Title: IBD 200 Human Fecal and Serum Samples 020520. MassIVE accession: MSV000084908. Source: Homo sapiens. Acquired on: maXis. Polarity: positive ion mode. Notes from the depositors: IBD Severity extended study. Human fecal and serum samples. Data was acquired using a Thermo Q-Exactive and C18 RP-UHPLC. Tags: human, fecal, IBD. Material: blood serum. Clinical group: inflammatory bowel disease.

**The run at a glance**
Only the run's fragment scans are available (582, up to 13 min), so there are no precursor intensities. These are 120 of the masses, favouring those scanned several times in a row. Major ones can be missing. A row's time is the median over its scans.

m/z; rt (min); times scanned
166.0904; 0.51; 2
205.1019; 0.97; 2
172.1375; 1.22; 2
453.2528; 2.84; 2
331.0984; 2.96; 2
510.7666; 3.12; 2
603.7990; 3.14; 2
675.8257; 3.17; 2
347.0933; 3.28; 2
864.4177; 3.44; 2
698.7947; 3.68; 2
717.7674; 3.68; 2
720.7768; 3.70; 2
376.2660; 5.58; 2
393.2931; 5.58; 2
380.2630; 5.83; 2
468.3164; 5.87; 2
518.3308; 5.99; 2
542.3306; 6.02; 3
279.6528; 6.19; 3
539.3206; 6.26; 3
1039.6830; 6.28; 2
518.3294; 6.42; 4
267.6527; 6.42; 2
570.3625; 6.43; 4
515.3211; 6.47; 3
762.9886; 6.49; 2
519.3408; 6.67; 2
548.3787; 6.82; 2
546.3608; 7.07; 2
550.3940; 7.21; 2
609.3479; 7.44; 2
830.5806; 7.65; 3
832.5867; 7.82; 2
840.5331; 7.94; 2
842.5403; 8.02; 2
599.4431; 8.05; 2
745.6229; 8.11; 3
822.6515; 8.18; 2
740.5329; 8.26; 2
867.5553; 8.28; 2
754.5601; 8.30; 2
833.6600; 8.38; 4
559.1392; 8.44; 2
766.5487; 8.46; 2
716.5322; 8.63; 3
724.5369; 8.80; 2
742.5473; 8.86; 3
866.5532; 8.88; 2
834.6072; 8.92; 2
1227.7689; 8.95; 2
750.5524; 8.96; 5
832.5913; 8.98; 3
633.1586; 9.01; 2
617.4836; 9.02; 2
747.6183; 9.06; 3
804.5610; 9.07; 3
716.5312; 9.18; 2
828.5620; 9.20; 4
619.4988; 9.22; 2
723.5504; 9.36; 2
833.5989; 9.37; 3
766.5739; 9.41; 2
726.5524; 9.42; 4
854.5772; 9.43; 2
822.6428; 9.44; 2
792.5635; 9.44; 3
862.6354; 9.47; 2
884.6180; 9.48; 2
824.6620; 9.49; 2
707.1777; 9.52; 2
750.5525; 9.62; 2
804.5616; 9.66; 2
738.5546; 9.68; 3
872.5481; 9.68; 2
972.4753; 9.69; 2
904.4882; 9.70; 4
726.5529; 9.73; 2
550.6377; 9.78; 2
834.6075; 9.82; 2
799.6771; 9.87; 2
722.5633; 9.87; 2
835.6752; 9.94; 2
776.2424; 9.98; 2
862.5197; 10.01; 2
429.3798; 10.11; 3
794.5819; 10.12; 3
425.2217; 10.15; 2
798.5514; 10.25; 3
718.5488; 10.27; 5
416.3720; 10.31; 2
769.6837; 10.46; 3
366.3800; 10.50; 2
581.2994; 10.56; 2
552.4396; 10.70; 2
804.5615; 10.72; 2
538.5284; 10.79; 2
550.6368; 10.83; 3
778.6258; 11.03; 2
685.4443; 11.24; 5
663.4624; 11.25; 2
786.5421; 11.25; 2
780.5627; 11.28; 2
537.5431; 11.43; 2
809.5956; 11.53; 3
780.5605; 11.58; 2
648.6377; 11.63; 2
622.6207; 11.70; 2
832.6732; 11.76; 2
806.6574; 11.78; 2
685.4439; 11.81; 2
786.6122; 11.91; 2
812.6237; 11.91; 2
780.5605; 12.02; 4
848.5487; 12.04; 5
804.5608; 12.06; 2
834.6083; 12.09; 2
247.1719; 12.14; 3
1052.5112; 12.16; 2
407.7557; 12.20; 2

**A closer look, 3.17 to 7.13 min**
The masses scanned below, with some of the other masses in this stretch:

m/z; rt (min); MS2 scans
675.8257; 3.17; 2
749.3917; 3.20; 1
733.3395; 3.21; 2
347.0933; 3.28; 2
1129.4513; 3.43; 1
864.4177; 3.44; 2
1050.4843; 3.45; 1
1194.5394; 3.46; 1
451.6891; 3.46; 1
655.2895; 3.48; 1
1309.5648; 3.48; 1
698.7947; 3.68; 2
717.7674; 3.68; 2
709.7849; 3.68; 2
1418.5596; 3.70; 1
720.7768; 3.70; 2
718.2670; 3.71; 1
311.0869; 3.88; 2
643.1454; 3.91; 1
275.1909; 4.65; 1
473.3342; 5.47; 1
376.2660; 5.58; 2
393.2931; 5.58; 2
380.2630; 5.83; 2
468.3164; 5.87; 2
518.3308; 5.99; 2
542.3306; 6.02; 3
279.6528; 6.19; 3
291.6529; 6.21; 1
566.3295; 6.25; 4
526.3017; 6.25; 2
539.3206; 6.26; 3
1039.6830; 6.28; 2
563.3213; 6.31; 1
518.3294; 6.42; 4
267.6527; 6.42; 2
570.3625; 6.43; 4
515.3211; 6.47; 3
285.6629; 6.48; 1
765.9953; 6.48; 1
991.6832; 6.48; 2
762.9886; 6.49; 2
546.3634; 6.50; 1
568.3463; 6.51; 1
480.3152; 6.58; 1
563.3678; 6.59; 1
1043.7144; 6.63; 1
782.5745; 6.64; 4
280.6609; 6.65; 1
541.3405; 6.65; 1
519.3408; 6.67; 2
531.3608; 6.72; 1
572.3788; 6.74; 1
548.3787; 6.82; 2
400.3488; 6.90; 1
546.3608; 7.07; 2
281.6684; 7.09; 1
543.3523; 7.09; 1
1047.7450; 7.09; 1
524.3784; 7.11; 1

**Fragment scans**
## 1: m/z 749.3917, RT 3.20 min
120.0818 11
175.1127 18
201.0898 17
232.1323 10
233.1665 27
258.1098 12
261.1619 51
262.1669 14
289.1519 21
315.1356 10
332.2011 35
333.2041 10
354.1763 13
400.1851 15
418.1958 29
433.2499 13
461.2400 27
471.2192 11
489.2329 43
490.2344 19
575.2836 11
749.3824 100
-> Likely formula C34H52N8O11 ([M+H]+, ion C34H53N8O11+).
Fragment ions:
749.3824 = C34H53N8O11+ (precursor)
233.1665 = C14H21N2O+
175.1127 = C12H15O+
120.0818 = C8H10N+

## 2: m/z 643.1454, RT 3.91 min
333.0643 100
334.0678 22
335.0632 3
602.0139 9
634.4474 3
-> Tentative composition C24H28N8NaO8S2+.

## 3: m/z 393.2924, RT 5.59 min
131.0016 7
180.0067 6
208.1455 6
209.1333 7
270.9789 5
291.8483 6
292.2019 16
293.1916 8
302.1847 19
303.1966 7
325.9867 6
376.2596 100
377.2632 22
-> Tentatively CC(C)(C)C(=O)Nc1cc(NC(=O)C(C)(C)C)cc(NC(=O)C(C)(C)C)c1 (C21H33N3O3, [M+NH4]+). Class: Benzene and substituted derivatives.
Fragment ions:
376.2596 = C21H34N3O3+ (NH3 lost)
303.1966 = C19H27O3+ (C2H10N4 lost)
292.2019 = C16H26N3O2+
209.1333 = C16H17+
208.1455 = C11H18N3O+
Chance of each structure for C21H33N3O3 [M+NH4]+:
CC(C)(C)C(=O)Nc1cc(NC(=O)C(C)(C)C)cc(NC(=O)C(C)(C)C)c1 (0.64)
N-[3,5-bis(2-methylbutanoylamino)phenyl]-2-methylbutanamide, CCC(C)C(=O)Nc1cc(NC(=O)C(C)CC)cc(NC(=O)C(C)CC)c1 (0.05)
none of these (0.31)

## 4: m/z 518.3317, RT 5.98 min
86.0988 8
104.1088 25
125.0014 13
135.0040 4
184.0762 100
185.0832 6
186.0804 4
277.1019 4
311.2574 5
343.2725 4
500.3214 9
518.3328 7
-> Likely formula C26H48NO7P ([M+H]+, ion C26H49NO7P+). Class: Glycerophospholipids.
Fragment ions:
311.2574 = C19H35O3+
184.0762 = C12H10NO+
125.0014 = C2H6O4P+
104.1088 = C5H14NO+

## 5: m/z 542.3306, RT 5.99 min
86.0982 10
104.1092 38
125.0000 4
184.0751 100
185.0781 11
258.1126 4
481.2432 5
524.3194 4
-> Likely the lipid LPC 20:5 (C28H48NO7P, [M+H]+).
Fragment ions:
125.0000 = C2H6O4P+
86.0982 = C5H12N+

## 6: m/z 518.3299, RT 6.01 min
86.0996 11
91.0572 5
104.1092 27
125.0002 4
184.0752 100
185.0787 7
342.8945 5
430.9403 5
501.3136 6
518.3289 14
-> Likely formula C26H48NO7P ([M+H]+, ion C26H49NO7P+). Class: Glycerophospholipids.
Fragment ions:
518.3289 = C26H49NO7P+ (precursor)
125.0002 = C2H6O4P+

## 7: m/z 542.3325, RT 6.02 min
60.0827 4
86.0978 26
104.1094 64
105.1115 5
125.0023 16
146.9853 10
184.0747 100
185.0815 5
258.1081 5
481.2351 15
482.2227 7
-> Likely the lipid LPC 20:5 (C28H48NO7P, [M+H]+).
Fragment ions:
258.1081 = C8H21NO6P+
185.0815 = C9H13O4+
146.9853 = C4H4O4P+
86.0978 = C5H12N+

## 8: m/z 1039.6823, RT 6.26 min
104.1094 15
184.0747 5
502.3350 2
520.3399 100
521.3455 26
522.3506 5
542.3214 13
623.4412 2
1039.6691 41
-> Tentative composition C52H101N2O14P2+. This scan alone may not settle the call. Some main peaks are unassigned, so the spectrum may be mixed.

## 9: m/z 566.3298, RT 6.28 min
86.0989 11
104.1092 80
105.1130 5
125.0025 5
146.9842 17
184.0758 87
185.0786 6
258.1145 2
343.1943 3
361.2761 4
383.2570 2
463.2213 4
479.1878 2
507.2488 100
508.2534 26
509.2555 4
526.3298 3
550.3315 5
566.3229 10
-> A weak lead: LPC 20:4, C28H50NO7P, [M+Na]+.
Fragment ions:
566.3229 = C28H50NNaO7P+ (precursor)
507.2488 = C25H41NaO7P+ (C3H9N lost)
184.0758 = C12H10NO+
146.9842 = C4H4O4P+

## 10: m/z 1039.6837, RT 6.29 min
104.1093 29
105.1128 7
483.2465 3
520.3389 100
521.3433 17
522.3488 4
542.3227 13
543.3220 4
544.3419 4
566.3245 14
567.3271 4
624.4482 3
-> Tentative composition C52H101N2O14P2+. This scan alone may not settle the call. Some main peaks are unassigned, so the spectrum may be mixed.

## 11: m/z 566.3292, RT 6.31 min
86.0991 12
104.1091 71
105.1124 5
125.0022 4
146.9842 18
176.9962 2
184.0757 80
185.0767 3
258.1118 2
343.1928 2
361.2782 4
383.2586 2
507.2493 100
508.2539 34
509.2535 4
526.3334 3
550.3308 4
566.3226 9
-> A weak lead: LPC 20:4, C28H50NO7P, [M+Na]+.
Fragment ions:
507.2493 = C25H41NaO7P+ (C3H9N lost)
184.0757 = C12H10NO+
146.9842 = C4H4O4P+

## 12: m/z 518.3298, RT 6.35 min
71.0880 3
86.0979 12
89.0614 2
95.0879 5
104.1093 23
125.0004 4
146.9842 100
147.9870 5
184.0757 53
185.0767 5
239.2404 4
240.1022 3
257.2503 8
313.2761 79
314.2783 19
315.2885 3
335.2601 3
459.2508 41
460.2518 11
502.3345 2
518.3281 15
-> Likely the lipid LPC 16:0 (C24H50NO7P, [M+Na]+).
Fragment ions:
459.2508 = C21H41NaO7P+ (C3H9N lost)
257.2503 = C16H33O2+
184.0757 = C12H10NO+
146.9842 = C4H4O4P+
86.0979 = C5H12N+

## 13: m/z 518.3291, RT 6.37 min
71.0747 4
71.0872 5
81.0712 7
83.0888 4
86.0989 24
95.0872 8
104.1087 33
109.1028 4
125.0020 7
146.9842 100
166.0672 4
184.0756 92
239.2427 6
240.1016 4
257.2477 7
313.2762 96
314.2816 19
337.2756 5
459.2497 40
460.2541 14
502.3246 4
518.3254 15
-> Ion formula C24H50NNaO7P+; adduct and structure open. Class: Glycerophospholipids.
Fragment ions:
518.3254 = C24H50NNaO7P+ (precursor)
459.2497 = C21H41NaO7P+ (C3H9N lost)
337.2756 = C21H37O3+
257.2477 = C16H33O2+
184.0756 = C12H10NO+
146.9842 = C4H4O4P+
104.1087 = C5H14NO+
95.0872 = C7H11+
81.0712 = C6H9+
71.0872 = C5H11+

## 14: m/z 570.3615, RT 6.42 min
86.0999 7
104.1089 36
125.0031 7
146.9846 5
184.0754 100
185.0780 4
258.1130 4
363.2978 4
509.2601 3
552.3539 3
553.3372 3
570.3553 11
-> Likely the lipid LPC 22:5 (C30H52NO7P, [M+H]+).
Fragment ions:
570.3553 = C30H53NO7P+ (precursor)
184.0754 = C12H10NO+
146.9846 = C4H4O4P+

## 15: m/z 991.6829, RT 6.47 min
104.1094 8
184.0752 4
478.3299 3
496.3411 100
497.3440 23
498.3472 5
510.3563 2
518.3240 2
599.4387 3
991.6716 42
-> Comes out with scan 12, and together they fit one molecule, C24H50NO7P, as [M+Na]+ there and [2M+H]+ here. So this ion is probably C48H101N2O14P2+.

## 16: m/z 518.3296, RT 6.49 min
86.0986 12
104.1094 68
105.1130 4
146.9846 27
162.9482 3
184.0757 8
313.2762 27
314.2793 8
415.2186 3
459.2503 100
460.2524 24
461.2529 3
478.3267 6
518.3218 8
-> Lipid LPC 16:0 (C24H50NO7P, [M+Na]+); chains and positions are not fixed.
Fragment ions:
518.3218 = C24H50NNaO7P+ (precursor)
459.2503 = C21H41NaO7P+ (C3H9N lost)
184.0757 = C12H10NO+
146.9846 = C4H4O4P+

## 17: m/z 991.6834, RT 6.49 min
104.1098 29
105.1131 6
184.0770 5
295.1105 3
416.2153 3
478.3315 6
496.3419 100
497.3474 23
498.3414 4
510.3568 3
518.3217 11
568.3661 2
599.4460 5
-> Appears at about the same time as scan 12, and the two masses fit one molecule, C24H50NO7P, as [M+Na]+ there and [2M+H]+ here. That would make the ion C48H101N2O14P2+.
Fragment ions:
184.0770 = C12H10NO+

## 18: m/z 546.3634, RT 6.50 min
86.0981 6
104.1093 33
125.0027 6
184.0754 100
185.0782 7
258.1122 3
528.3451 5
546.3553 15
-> Likely the lipid LPC 20:3 (C28H52NO7P, [M+H]+).
Fragment ions:
546.3553 = C28H53NO7P+ (precursor)
528.3451 = C28H51NO6P+ (H2O lost)
184.0754 = C12H10NO+
86.0981 = C5H12N+

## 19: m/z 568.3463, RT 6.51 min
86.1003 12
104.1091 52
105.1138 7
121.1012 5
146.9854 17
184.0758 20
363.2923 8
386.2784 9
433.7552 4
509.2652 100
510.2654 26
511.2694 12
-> Elutes with scan 18, and together they fit one molecule, C28H52NO7P, as [M+H]+ there and [M+Na]+ here. The ion is then C28H52NNaO7P+.
Fragment ions:
509.2652 = C25H43NaO7P+ (C3H9N lost)
184.0758 = C12H10NO+
146.9854 = C4H4O4P+
121.1012 = C9H13+

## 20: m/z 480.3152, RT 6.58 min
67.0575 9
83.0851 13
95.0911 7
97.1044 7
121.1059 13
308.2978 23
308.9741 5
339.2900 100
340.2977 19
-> A weak lead: LPE 18:1, C23H46NO7P, [M+H]+.
Fragment ions:
339.2900 = C21H39O3+
308.2978 = C20H38NO+
83.0851 = C6H11+

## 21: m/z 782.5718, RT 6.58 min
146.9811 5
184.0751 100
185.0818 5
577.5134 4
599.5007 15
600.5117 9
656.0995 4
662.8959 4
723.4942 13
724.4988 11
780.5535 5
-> Ion formula C42H82NNaO8P+; adduct and structure open. Class: Glycerophospholipids.
Fragment ions:
723.4942 = C39H73NaO8P+ (C3H9N lost)
185.0818 = C9H13O4+
146.9811 = C2H5NaO4P+

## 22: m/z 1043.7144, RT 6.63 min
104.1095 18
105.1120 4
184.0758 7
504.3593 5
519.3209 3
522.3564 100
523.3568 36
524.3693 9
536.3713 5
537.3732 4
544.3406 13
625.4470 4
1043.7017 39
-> Ion formula C52H105N2O14P2+; adduct and structure open. Some main peaks are unassigned, so the spectrum may be mixed.

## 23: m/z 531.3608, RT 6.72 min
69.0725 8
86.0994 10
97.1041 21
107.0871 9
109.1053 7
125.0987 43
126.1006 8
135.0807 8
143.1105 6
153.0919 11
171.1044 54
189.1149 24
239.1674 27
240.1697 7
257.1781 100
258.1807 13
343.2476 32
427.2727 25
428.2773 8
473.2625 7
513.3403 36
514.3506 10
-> Tentative composition C28H51O9+. Some main peaks are unassigned, so the spectrum may be mixed.

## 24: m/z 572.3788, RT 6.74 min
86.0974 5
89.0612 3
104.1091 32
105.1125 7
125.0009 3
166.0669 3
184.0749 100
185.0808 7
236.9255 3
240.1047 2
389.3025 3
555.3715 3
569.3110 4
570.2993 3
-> A weak lead: LPC 22:4, C30H54NO7P, [M+H]+.
Fragment ions:
86.0974 = C5H12N+

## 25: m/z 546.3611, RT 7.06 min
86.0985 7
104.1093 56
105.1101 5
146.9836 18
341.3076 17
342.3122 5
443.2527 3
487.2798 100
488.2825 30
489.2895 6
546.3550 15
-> Tentative composition C28H53NO7P+. This scan alone may not settle the call.
Fragment ions:
546.3550 = C28H53NO7P+ (precursor)
487.2798 = C25H44O7P+ (C3H9N lost)
146.9836 = C4H4O4P+

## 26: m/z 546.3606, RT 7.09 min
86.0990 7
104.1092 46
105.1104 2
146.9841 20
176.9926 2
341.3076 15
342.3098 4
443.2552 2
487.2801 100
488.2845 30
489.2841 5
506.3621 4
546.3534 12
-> Tentative composition C28H53NO7P+. This scan alone may not settle the call.
Fragment ions:
546.3534 = C28H53NO7P+ (precursor)
487.2801 = C25H44O7P+ (C3H9N lost)
146.9841 = C4H4O4P+

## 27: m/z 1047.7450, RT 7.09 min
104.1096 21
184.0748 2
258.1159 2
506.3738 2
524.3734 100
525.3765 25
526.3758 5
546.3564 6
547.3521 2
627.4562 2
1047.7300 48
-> Ion formula C52H109N2O14P2+; adduct and structure open. Some main peaks are unassigned, so the spectrum may be mixed.

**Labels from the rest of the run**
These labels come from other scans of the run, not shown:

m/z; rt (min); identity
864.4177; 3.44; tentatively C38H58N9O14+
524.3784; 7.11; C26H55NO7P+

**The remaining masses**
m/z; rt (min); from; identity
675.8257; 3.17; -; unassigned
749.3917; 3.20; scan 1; probably C34H52N8O11 [M+H]+
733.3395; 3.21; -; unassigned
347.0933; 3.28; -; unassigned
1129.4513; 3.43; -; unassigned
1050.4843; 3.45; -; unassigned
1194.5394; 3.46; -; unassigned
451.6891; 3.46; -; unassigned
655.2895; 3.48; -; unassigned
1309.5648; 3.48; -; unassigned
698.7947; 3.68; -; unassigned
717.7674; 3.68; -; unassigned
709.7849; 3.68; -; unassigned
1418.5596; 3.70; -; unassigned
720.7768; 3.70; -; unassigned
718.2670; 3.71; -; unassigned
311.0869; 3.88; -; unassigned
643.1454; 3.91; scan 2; tentatively C24H28N8NaO8S2+
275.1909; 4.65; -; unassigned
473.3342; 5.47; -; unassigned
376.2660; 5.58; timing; probably [M+H]+ of the molecule that gives 393.2931 (C21H33N3O3), usually a lab contaminant
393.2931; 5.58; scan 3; tentatively CC(C)(C)C(=O)Nc1cc(NC(=O)C(C)(C)C)cc(NC(=O)C(C)(C)C)c1, C21H33N3O3 [M+NH4]+, usually a lab contaminant
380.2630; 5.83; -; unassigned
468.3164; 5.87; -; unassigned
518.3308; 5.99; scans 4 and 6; probably C26H48NO7P [M+H]+
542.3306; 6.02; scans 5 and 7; likely LPC 20:5, C28H48NO7P [M+H]+
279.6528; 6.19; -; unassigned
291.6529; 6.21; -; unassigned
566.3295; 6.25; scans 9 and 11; tentatively LPC 20:4, C28H50NO7P [M+Na]+
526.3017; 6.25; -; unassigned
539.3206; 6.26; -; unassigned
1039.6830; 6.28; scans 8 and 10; tentatively C52H101N2O14P2+ (the spectrum may be mixed)
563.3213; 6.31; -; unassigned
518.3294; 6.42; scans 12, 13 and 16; likely LPC 16:0, C24H50NO7P [M+Na]+
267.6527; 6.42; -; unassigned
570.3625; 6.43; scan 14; likely LPC 22:5, C30H52NO7P [M+H]+
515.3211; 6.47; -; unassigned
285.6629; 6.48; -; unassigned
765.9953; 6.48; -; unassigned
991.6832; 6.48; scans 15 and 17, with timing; probably [2M+H]+ of the molecule that gives 518.3294 (likely LPC 16:0)
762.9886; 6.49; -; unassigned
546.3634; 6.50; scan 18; likely LPC 20:3, C28H52NO7P [M+H]+
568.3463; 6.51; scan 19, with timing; probably [M+Na]+ of the molecule that gives 546.3634 (likely LPC 20:3)
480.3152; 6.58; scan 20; tentatively LPE 18:1, C23H46NO7P [M+H]+
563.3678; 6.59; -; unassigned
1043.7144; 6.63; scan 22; probably C52H105N2O14P2+ (the spectrum may be mixed)
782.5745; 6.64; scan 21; C42H82NNaO8P+
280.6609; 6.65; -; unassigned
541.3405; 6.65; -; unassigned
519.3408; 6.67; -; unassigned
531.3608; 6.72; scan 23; tentatively C28H51O9+ (the spectrum may be mixed)
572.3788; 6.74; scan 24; tentatively LPC 22:4, C30H54NO7P [M+H]+
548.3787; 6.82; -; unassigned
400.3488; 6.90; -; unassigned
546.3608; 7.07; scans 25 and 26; tentatively C28H53NO7P+
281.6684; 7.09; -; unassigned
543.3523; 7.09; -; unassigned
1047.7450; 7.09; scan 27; probably C52H109N2O14P2+ (the spectrum may be mixed)

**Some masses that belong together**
- At 5.58 min, 2 masses probably come from one molecule, tentatively CC(C)(C)C(=O)Nc1cc(NC(=O)C(C)(C)C)cc(NC(=O)C(C)(C)C)c1 (C21H33N3O3), usually a lab contaminant: 393.2931 [M+NH4]+ and 376.2660 [M+H]+.
- At 6.42 min, 2 masses probably come from one molecule, likely LPC 16:0 (C24H50NO7P): 518.3294 [M+Na]+ and 991.6832 [2M+H]+.
- At 6.50 min, 2 masses probably come from one molecule, likely LPC 20:3 (C28H52NO7P): 546.3634 [M+H]+ and 568.3463 [M+Na]+.